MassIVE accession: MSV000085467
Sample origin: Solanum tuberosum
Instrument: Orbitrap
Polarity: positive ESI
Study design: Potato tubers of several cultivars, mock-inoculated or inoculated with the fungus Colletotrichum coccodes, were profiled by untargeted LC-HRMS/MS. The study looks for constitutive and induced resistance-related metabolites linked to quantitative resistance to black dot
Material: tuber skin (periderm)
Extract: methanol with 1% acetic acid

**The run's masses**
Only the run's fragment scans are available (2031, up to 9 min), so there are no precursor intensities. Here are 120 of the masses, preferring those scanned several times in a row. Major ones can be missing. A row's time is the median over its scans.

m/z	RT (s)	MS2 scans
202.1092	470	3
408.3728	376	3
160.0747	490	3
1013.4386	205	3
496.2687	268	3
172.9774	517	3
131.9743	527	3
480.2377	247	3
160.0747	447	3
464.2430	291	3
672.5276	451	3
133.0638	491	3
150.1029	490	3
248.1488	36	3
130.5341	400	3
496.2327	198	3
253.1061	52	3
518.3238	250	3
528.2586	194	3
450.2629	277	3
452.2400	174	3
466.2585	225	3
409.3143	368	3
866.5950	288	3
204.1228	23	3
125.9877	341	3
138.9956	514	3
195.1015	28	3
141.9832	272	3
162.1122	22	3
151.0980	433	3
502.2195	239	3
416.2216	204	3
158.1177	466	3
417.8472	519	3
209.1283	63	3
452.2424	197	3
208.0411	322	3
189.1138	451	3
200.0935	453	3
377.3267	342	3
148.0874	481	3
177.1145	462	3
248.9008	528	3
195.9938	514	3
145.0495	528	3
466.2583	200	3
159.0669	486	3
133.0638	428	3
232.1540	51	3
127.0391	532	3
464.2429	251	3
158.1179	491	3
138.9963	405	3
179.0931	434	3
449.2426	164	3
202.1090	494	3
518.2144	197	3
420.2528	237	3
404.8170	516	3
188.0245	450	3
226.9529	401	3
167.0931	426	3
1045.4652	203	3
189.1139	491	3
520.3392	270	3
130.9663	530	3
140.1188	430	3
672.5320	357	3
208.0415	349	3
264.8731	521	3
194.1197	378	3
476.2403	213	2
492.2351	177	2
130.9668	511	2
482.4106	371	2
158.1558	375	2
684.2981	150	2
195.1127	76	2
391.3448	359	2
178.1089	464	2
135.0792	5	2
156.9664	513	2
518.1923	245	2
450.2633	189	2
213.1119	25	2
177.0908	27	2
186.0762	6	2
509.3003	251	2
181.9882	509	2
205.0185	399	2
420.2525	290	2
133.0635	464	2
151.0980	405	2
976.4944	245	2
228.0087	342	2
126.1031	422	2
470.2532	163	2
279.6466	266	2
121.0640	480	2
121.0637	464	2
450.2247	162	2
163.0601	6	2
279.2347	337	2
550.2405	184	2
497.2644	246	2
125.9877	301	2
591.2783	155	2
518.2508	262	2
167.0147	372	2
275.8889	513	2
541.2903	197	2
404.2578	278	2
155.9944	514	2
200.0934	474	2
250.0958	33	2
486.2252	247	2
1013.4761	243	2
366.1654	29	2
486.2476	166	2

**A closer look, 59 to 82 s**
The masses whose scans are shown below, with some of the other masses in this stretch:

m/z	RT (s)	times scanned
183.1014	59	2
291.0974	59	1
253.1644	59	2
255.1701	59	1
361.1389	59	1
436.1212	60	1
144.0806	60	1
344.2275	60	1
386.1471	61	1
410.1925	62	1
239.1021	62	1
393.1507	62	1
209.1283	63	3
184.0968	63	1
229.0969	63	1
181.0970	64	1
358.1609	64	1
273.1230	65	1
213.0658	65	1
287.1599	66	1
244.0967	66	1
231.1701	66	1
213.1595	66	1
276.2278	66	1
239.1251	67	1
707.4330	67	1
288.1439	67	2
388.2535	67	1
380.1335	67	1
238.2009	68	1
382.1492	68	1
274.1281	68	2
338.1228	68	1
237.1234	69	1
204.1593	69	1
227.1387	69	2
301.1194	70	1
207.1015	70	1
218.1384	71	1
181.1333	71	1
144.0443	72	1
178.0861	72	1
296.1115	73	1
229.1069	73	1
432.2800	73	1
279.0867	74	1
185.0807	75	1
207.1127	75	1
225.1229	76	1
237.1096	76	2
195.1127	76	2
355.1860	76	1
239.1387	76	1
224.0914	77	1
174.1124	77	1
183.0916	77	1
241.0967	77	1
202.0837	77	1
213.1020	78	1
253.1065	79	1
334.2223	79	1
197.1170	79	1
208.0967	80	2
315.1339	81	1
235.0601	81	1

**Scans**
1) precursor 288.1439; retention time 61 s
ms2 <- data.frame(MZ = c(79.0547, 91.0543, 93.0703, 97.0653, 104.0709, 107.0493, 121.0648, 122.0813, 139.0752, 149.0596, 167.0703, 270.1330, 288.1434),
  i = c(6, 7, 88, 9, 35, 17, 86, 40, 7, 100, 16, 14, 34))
C13H22NO6+; most likely C13H21NO6 as [M+H]+. No structure assigned.
Peak formulas, by exact mass:
  79.0547 C6H7+
  91.0543 C7H7+
  93.0703 C7H9+
  97.0653 C6H9O+
  104.0709 C4H10NO2+
  107.0493 C7H7O+
  121.0648 C8H9O+
  122.0813 C4H12NO3+
  139.0752 C8H11O2+
  149.0596 C9H9O2+
  167.0703 C9H11O3+
  288.1434 C13H22NO6+ (precursor)

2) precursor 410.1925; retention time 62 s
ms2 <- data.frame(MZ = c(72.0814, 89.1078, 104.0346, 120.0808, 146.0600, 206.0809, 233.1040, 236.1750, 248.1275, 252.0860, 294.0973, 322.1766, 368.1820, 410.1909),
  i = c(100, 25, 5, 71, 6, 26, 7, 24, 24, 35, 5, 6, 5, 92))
Ion formula probably C19H28N3O7+.
Peak formulas, by exact mass:
  72.0814 C4H10N+
  89.1078 C4H13N2+
  104.0346 C3H6NO3+
  120.0808 C8H10N+
  146.0600 C9H8NO+
  206.0809 C11H12NO3+
  294.0973 C14H16NO6+
  322.1766 C16H24N3O4+ (C3H4O3 lost)
  368.1820 C17H26N3O6+ (C2H2O lost)
  410.1909 C19H28N3O7+ (precursor)

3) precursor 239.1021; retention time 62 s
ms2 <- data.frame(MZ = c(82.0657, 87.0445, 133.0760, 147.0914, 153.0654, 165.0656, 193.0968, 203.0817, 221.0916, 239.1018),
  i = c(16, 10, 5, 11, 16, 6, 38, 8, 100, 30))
C11H15N2O4+; most likely C11H14N2O4 as [M+H]+. No structure assigned.

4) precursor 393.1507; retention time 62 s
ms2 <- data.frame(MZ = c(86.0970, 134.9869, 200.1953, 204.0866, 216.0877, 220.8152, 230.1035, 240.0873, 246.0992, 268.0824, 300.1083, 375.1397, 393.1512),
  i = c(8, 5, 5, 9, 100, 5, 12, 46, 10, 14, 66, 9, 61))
[M+H]+ of C16H20N6O6; best candidate, uncertain: COC(=O)NC(C(=O)OC)C(O)Cc1c(C)nc2n(C)c3nc[nH]c3c(=O)n12. Class: Carboxylic acids and derivatives.
Peak formulas, by exact mass:
  86.0970 C5H12N+
  204.0866 C8H14NO5+
  240.0873 C11H14NO5+
  246.0992 C11H12N5O2+
  300.1083 C11H16N4O6+•
  393.1512 C16H21N6O6+ (precursor)
Candidates for C16H20N6O6 [M+H]+, with the chance of each:
  COC(=O)NC(C(=O)OC)C(O)Cc1c(C)nc2n(C)c3nc[nH]c3c(=O)n12 (65%)
  COC(=O)NC(CC(O)c1c(C)nc2n(C)c3nc[nH]c3c(=O)n12)C(=O)OC (in silico) (3%)
  none of these (32%)

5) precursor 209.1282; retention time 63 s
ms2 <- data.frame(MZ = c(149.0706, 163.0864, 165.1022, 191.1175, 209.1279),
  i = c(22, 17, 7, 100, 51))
Composition C11H17N2O2+; not identified further.
Peak formulas, by exact mass:
  149.0706 C8H9N2O+ (C3H8O lost)
  163.0864 C9H11N2O+ (C2H6O lost)
  165.1022 C9H13N2O+ (C2H4O lost)
  191.1175 C11H15N2O+ (H2O lost)
  209.1279 C11H17N2O2+ (precursor)

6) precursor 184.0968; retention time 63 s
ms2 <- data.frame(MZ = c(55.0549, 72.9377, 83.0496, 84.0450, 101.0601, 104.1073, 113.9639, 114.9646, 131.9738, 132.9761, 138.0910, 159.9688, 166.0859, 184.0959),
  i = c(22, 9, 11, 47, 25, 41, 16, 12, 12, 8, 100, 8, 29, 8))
Ion formula probably C9H14NO3+. This spectrum alone may not be enough to confirm it.
Peak formulas, by exact mass:
  55.0549 C4H7+
  83.0496 C5H7O+
  84.0450 C4H6NO+
  101.0601 C5H9O2+ (C4H5NO lost)
  138.0910 C8H12NO+ (CH2O2 lost)
  166.0859 C9H12NO2+ (H2O lost)
  184.0959 C9H14NO3+ (precursor)

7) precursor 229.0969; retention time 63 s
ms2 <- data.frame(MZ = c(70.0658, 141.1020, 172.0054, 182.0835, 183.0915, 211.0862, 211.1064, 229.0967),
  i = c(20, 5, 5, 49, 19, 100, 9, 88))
C13H13N2O2+; most likely C13H12N2O2 as [M+H]+. No structure assigned.
Peak formulas, by exact mass:
  70.0658 C4H8N+
  182.0835 C12H10N2+•
  183.0915 C12H11N2+ (CH2O2 lost)
  211.0862 C13H11N2O+ (H2O lost)
  229.0967 C13H13N2O2+ (precursor)
Candidates for C13H12N2O2 [M+H]+, with the chance of each:
  2-(2-aminoanilino)benzoic acid, Nc1ccccc1Nc1ccccc1C(=O)O (18%)
  1-(9H-pyrido[3,4-b]indol-1-yl)ethane-1,2-diol, OCC(O)c1nccc2c1[nH]c1ccccc12 (9%)
  9-amino-1,2-dihydroacridine-1,2-diol, Nc1c2c(nc3ccccc13)C=CC(O)C2O (9%)
  none of these (64%)

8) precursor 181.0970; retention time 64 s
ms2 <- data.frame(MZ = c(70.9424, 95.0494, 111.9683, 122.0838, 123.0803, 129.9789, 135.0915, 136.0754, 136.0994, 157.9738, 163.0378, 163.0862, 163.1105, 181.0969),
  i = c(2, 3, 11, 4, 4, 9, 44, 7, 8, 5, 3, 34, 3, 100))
Composition C9H13N2O2+; not identified further.
Peak formulas, by exact mass:
  95.0494 C6H7O+ (C3H6N2O lost)
  123.0803 C8H11O+ (CH2N2O lost)
  135.0915 C8H11N2+ (CH2O2 lost)
  136.0754 C8H10NO+ (CH3NO lost)
  136.0994 C8H12N2+•
  163.0862 C9H11N2O+ (H2O lost)
  181.0969 C9H13N2O2+ (precursor)

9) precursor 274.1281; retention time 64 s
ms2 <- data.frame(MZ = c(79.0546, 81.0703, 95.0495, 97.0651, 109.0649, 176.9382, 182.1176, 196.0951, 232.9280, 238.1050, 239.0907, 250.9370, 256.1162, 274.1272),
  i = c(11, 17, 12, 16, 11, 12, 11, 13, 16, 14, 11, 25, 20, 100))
Losses from the precursor: H2O + NH3 to 239.0907. By mass alone: 109.0649 C7H9O+, 97.0651 C6H9O+, 95.0495 C6H7O+, 81.0703 C6H9+, 79.0546 C6H7+.

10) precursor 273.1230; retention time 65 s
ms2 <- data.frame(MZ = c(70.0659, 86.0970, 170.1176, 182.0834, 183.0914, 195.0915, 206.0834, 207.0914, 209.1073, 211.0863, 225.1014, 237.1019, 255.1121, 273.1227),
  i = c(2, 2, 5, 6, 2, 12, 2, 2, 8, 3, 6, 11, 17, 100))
C15H17N2O3+; most likely C15H16N2O3 as [M+H]+. No structure assigned. Class: Harmala alkaloids.
Peak formulas, by exact mass:
  70.0659 C4H8N+
  86.0970 C5H12N+
  182.0834 C12H10N2+•
  183.0914 C12H11N2+ (C3H6O3 lost)
  195.0915 C13H11N2+ (C2H6O3 lost)
  206.0834 C14H10N2+•
  207.0914 C14H11N2+
  209.1073 C14H13N2+ (CH2O2 + H2O lost)
  211.0863 C13H11N2O+ (C2H6O2 lost)
  237.1019 C15H13N2O+ (2 H2O lost)
  273.1227 C15H17N2O3+ (precursor)
Candidates for C15H16N2O3 [M+H]+, with the chance of each:
  OCC(O)C(O)Cc1nccc2c1[nH]c1ccccc12 (in silico) (19%)
  4-(9H-Pyrido[3,4-b]indol-1-yl)-1,2,4-butanetriol, OCC(O)CC(O)c1nccc2c1[nH]c1ccccc12 (4%)
  none of these (77%)

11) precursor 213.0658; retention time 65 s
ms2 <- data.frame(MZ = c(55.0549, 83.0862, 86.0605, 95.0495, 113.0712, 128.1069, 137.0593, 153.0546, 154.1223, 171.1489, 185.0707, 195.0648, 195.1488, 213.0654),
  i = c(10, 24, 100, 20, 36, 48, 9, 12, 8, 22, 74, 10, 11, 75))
Ion formula probably C12H9N2O2+.

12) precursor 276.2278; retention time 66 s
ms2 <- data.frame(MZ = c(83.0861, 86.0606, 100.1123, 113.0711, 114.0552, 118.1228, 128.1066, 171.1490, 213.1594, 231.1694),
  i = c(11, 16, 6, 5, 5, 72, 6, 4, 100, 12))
Formula candidates: C13H30N3O3+, score 0.78. If right, neutral C13H29N3O3, [M+H]+. Assuming C13H30N3O3+: fragment formulas: 213.1594 C11H21N2O2+, 171.1490 C9H19N2O+, 128.1066 C7H14NO+, 118.1228 C6H16NO+, 114.0552 C5H8NO2+, 113.0711 C5H9N2O+, 100.1123 C6H14N+, 86.0606 C4H8NO+, 83.0861 C6H11+.

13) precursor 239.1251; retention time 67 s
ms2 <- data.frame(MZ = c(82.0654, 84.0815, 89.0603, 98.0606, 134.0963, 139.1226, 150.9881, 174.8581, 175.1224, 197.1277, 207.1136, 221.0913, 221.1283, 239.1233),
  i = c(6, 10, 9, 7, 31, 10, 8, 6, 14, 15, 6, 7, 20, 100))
By mass alone: 134.0963 C9H12N+, 89.0603 C4H9O2+, 82.0654 C5H8N+. Possible markers: 89.0603 (polyethylene glycol unit).

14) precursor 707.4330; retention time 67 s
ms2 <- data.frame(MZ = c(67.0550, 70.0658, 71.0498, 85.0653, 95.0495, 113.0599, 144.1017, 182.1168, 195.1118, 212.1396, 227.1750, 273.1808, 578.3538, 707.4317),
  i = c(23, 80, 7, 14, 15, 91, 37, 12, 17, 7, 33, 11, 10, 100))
By mass alone: 113.0599 C6H9O2+, 95.0495 C6H7O+, 85.0653 C5H9O+, 71.0498 C4H7O+, 70.0658 C4H8N+, 67.0550 C5H7+. Possible markers: 70.0658 (proline immonium).

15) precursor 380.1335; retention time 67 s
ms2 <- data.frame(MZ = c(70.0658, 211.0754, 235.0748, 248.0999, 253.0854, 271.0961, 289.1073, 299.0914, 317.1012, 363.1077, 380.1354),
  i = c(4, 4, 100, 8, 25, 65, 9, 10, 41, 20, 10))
C18H22NO8+; most likely C18H18O8 as [M+NH4]+. No structure assigned.

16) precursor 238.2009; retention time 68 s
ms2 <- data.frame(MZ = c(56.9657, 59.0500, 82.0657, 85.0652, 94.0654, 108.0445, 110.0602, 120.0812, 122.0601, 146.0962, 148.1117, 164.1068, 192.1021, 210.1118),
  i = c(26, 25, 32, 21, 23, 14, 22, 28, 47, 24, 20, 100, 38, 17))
Ion formula probably C11H28NO4+. This spectrum alone may not be enough to confirm it.

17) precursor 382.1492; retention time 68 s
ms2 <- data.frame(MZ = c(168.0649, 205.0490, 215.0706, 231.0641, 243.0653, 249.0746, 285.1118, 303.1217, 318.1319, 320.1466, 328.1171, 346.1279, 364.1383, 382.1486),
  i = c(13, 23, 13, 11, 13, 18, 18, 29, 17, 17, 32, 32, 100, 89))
C18H24NO8+; most likely C18H23NO8 as [M+H]+. No structure assigned.

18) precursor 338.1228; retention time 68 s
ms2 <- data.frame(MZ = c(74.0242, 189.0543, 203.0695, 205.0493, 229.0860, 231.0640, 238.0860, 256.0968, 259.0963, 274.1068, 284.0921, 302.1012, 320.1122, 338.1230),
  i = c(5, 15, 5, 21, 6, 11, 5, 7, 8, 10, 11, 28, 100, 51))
C16H20NO7+; most likely C16H19NO7 as [M+H]+. No structure assigned.

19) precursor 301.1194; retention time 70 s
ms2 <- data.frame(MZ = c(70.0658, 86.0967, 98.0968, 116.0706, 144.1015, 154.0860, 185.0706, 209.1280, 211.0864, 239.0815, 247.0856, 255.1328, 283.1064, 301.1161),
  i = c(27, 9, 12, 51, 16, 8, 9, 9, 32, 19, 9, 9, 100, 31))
Ion formula probably C16H17N2O4+. A better scan would help confirm this.
Peak formulas, by exact mass:
  70.0658 C4H8N+
  98.0968 C6H12N+
  116.0706 C5H10NO2+
  154.0860 C8H12NO2+
  185.0706 C11H9N2O+
  211.0864 C13H11N2O+ (C3H6O3 lost)
  239.0815 C14H11N2O2+ (C2H6O2 lost)
  301.1161 C16H17N2O4+ (precursor)

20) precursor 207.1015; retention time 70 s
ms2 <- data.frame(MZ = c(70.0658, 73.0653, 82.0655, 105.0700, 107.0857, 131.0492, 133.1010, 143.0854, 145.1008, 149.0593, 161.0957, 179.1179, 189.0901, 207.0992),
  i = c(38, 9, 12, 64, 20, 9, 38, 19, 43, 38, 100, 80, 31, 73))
Losses from the precursor: CH2O2 to 161.0957, CH2O2 + H2O to 143.0854, C2H2O3 to 133.1010. By mass alone: 143.0854 C11H11+, 133.1010 C10H13+, 107.0857 C8H11+, 105.0700 C8H9+, 82.0655 C5H8N+, 73.0653 C4H9O+, 70.0658 C4H8N+. Possible markers: 70.0658 (proline immonium).

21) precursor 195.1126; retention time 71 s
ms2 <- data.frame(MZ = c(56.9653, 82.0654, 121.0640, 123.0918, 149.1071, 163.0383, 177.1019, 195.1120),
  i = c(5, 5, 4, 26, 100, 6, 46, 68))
Composition C10H15N2O2+; not identified further.
Peak formulas, by exact mass:
  82.0654 C5H8N+
  123.0918 C7H11N2+ (C3H4O2 lost)
  149.1071 C9H13N2+ (CH2O2 lost)
  177.1019 C10H13N2O+ (H2O lost)
  195.1120 C10H15N2O2+ (precursor)
Candidates for C10H14N2O2 [M+H]+, with the chance of each:
  3-ethyl-4-(1H-imidazol-5-ylmethyl)oxolan-2-one, CCC1C(=O)OCC1Cc1cnc[nH]1 (11%)
  Laccarin, CC(O)=C1C(O)=NC2C1=NCCC2C (7%)
  3-(4,5,6,7-tetrahydro-1H-benzimidazol-2-yl)propanoic acid, O=C(O)CCc1nc2c([nH]1)CCCC2 (4%)
  none of these (78%)

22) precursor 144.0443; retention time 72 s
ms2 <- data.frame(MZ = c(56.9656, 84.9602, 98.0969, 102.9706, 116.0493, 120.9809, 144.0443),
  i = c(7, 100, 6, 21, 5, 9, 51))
Ion formula probably C9H6NO+. Some main peaks are unassigned, so the spectrum may be mixed.

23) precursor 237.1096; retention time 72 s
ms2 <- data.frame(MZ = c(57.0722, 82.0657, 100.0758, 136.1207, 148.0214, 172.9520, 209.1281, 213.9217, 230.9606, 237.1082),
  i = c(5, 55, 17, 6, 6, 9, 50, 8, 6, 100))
By mass alone: 100.0758 C5H10NO+.

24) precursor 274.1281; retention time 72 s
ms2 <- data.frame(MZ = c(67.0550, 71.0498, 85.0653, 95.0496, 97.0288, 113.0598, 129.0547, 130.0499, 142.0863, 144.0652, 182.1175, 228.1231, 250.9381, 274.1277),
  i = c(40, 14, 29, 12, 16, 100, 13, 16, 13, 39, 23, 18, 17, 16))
Composition C12H20NO6+; not identified further.
Peak formulas, by exact mass:
  67.0550 C5H7+
  71.0498 C4H7O+
  85.0653 C5H9O+
  95.0496 C6H7O+
  97.0288 C5H5O2+
  113.0598 C6H9O2+
  129.0547 C6H9O3+
  130.0499 C5H8NO3+
  142.0863 C7H12NO2+
  144.0652 C6H10NO3+
  182.1175 C10H16NO2+ (C2H4O4 lost)
  228.1231 C11H18NO4+ (CH2O2 lost)
  274.1277 C12H20NO6+ (precursor)

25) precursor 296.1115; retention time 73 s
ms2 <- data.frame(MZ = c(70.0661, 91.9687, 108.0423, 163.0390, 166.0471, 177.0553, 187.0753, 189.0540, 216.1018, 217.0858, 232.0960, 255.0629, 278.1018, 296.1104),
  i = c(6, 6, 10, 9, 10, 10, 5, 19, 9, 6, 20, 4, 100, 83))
Formula candidates: C14H18NO6+, score 0.87. If right, neutral C14H17NO6, [M+H]+. Assuming C14H18NO6+: assigned product ions: 278.1018 C14H16NO5+, 217.0858 C13H13O3+, 216.1018 C13H14NO2+, 187.0753 C12H11O2+, 177.0553 C10H9O3+, 163.0390 C9H7O3+, 70.0661 C4H8N+. Losses from the precursor: H2O to 278.1018, CH2O2 + H2O to 232.0960.

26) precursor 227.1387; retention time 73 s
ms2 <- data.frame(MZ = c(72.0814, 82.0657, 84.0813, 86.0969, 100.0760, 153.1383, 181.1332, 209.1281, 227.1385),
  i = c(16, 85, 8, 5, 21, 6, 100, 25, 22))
C11H19N2O3+; most likely C11H18N2O3 as [M+H]+. No structure assigned. Class: Carboxylic acids and derivatives.
Peak formulas, by exact mass:
  72.0814 C4H10N+
  82.0657 C5H8N+
  84.0813 C5H10N+
  86.0969 C5H12N+
  100.0760 C5H10NO+
  153.1383 C9H17N2+ (C2H2O3 lost)
  181.1332 C10H17N2O+ (CH2O2 lost)
  209.1281 C11H17N2O2+ (H2O lost)
  227.1385 C11H19N2O3+ (precursor)
Candidates for C11H18N2O3 [M+H]+, with the chance of each:
  CC(C)C(NC(=O)C1CCC=CN1)C(=O)O (in silico) (9%)
  CC(C)C1NC(=O)C2CCCC(O)N2C1=O (in silico) (3%)
  none of these (88%)

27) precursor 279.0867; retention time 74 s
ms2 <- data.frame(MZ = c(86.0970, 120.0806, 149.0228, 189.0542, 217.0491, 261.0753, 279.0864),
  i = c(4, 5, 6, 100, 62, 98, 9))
C14H15O6+; most likely C14H14O6 as [M+H]+. No structure assigned.
Peak formulas, by exact mass:
  149.0228 C8H5O3+
  189.0542 C11H9O3+ (C3H6O3 lost)
  217.0491 C12H9O4+ (C2H6O2 lost)
  261.0753 C14H13O5+ (H2O lost)
  279.0864 C14H15O6+ (precursor)

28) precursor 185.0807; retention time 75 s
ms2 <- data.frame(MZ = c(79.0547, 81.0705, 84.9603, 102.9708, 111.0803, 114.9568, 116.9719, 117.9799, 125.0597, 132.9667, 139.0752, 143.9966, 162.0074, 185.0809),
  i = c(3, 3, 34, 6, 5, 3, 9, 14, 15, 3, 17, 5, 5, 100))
Ion formula probably C9H13O4+.

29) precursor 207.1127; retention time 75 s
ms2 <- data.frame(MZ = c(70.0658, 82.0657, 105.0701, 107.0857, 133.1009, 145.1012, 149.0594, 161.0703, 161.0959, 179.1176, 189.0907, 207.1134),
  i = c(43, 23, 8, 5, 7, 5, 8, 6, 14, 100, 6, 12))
C11H15N2O2+; most likely C11H14N2O2 as [M+H]+. No structure assigned. Class: Carboxylic acids and derivatives.
Peak formulas, by exact mass:
  70.0658 C4H8N+
  82.0657 C5H8N+
  105.0701 C8H9+
  107.0857 C8H11+
  133.1009 C10H13+ (CH2N2O2 lost)
  149.0594 C9H9O2+ (C2H6N2 lost)
  179.1176 C10H15N2O+ (CO lost)
  207.1134 C11H15N2O2+ (precursor)

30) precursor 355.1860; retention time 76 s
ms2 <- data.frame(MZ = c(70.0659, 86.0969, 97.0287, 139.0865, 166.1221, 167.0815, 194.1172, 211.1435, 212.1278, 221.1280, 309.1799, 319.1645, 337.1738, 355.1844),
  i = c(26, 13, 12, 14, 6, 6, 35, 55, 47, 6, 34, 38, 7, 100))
By mass alone: 97.0287 C5H5O2+, 86.0969 C5H12N+, 70.0659 C4H8N+. Possible markers: 86.0969 (leucine or isoleucine immonium), 70.0659 (proline immonium).

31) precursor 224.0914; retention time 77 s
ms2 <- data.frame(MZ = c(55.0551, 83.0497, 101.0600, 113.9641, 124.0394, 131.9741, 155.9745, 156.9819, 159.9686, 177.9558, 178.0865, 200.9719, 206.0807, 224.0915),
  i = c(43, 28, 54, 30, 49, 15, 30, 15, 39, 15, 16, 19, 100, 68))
C11H14NO4+; most likely C11H14NO4 as [M]+. No structure assigned.
Peak formulas, by exact mass:
  55.0551 C4H7+
  83.0497 C5H7O+
  101.0600 C5H9O2+
  124.0394 C6H6NO2+
  178.0865 C10H12NO2+ (CH2O2 lost)
  206.0807 C11H12NO3+ (H2O lost)
  224.0915 C11H14NO4+ (precursor)
Candidates for C11H14NO4 [M]+, with the chance of each:
  O=C(O)CCCC[n+]1cccc(C(=O)O)c1 (in silico) (11%)
  none of these (89%)

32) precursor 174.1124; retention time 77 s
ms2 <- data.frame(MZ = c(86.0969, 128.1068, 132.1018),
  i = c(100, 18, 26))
Tentatively N-acetyl-l-leucine, CC(=O)NC(CC(C)C)C(=O)O or a related isomer (C8H15NO3, [M+H]+). Class: Carboxylic acids and derivatives.
Peak formulas, by exact mass:
  86.0969 C5H12N+ (C3H4O3 lost)
  128.1068 C7H14NO+ (CH2O2 lost)
  132.1018 C6H14NO2+ (C2H2O lost)

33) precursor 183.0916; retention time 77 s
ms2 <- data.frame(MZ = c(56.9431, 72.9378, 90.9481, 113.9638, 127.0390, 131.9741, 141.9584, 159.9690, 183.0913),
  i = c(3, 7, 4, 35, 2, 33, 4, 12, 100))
Reads as inorganic or metal-containing ion.

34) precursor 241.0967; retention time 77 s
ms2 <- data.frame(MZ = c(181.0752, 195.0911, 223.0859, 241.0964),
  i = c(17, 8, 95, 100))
Losses from the precursor: H2O to 223.0859, C2H4O2 to 181.0752.

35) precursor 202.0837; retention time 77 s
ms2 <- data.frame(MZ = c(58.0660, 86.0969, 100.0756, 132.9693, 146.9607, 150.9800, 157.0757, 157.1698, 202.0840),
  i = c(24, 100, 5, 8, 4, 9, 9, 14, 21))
Ion formula probably C10H13NNaO2+. May be an in-source fragment.

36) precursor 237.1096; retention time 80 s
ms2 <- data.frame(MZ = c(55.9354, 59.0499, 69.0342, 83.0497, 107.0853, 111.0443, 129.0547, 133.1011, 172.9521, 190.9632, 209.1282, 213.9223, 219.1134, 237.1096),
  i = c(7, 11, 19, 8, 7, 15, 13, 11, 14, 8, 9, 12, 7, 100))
By mass alone: 129.0547 C6H9O3+, 111.0443 C6H7O2+, 107.0853 C8H11+, 83.0497 C5H7O+, 69.0342 C4H5O+, 59.0499 C3H7O+.

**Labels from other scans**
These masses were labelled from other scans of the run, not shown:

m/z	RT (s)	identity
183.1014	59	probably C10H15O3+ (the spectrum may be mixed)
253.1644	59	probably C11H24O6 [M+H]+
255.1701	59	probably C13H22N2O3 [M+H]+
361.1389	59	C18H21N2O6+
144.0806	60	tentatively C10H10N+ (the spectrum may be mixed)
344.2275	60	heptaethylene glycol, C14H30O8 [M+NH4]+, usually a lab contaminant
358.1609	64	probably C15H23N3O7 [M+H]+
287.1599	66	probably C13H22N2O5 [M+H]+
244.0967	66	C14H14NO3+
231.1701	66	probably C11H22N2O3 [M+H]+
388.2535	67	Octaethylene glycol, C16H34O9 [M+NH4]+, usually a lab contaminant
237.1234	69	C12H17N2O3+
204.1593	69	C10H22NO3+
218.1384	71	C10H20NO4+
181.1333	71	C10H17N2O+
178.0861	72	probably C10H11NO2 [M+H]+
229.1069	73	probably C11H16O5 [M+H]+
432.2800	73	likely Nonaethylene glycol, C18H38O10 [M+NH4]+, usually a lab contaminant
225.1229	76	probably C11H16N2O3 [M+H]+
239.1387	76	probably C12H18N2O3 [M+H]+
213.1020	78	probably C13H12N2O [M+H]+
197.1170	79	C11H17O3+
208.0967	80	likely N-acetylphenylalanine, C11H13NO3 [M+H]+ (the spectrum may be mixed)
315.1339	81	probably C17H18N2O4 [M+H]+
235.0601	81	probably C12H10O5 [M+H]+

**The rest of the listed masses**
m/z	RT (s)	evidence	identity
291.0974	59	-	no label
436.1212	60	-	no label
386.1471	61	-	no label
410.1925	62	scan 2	tentatively C19H28N3O7+
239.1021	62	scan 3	probably C11H14N2O4 [M+H]+
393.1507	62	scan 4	tentatively COC(=O)NC(C(=O)OC)C(O)Cc1c(C)nc2n(C)c3nc[nH]c3c(=O)n12, C16H20N6O6 [M+H]+
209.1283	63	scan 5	C11H17N2O2+
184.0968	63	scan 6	tentatively C9H14NO3+
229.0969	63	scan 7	probably C13H12N2O2 [M+H]+
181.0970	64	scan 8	C9H13N2O2+
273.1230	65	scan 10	probably C15H16N2O3 [M+H]+
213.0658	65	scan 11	tentatively C12H9N2O2+
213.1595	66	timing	probably [M+H-H2O]+ of the molecule that gives 231.1701 (C11H22N2O3)
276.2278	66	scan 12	no label
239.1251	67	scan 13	no label
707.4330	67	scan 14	no label
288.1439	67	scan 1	probably C13H21NO6 [M+H]+
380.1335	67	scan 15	probably C18H18O8 [M+NH4]+
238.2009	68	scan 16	tentatively C11H28NO4+
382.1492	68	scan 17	probably C18H23NO8 [M+H]+
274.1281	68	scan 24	C12H20NO6+
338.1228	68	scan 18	probably C16H19NO7 [M+H]+
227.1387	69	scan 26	probably C11H18N2O3 [M+H]+
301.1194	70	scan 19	tentatively C16H17N2O4+
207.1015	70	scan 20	no label
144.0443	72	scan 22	tentatively C9H6NO+ (the spectrum may be mixed)
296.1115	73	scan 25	no label
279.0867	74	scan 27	probably C14H14O6 [M+H]+
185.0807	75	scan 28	tentatively C9H13O4+
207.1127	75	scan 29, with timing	probably [M+H-H2O]+ of the molecule that gives 225.1229 (C11H16N2O3)
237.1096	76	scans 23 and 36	no label
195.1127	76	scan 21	C10H15N2O2+
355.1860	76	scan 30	no label
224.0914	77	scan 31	probably C11H14NO4 [M]+
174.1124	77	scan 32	tentatively N-acetyl-l-leucine or an isomer, C8H15NO3 [M+H]+
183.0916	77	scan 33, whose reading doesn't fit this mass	no label
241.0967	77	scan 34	no label
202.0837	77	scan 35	tentatively C10H13NNaO2+
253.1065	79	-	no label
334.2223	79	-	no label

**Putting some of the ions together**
- At 66 s, 2 masses probably come from one molecule, C11H22N2O3: 231.1701 [M+H]+ and 213.1595 [M+H-H2O]+.
- At 76 s, 2 masses probably come from one molecule, C11H16N2O3: 225.1229 [M+H]+ and 207.1127 [M+H-H2O]+.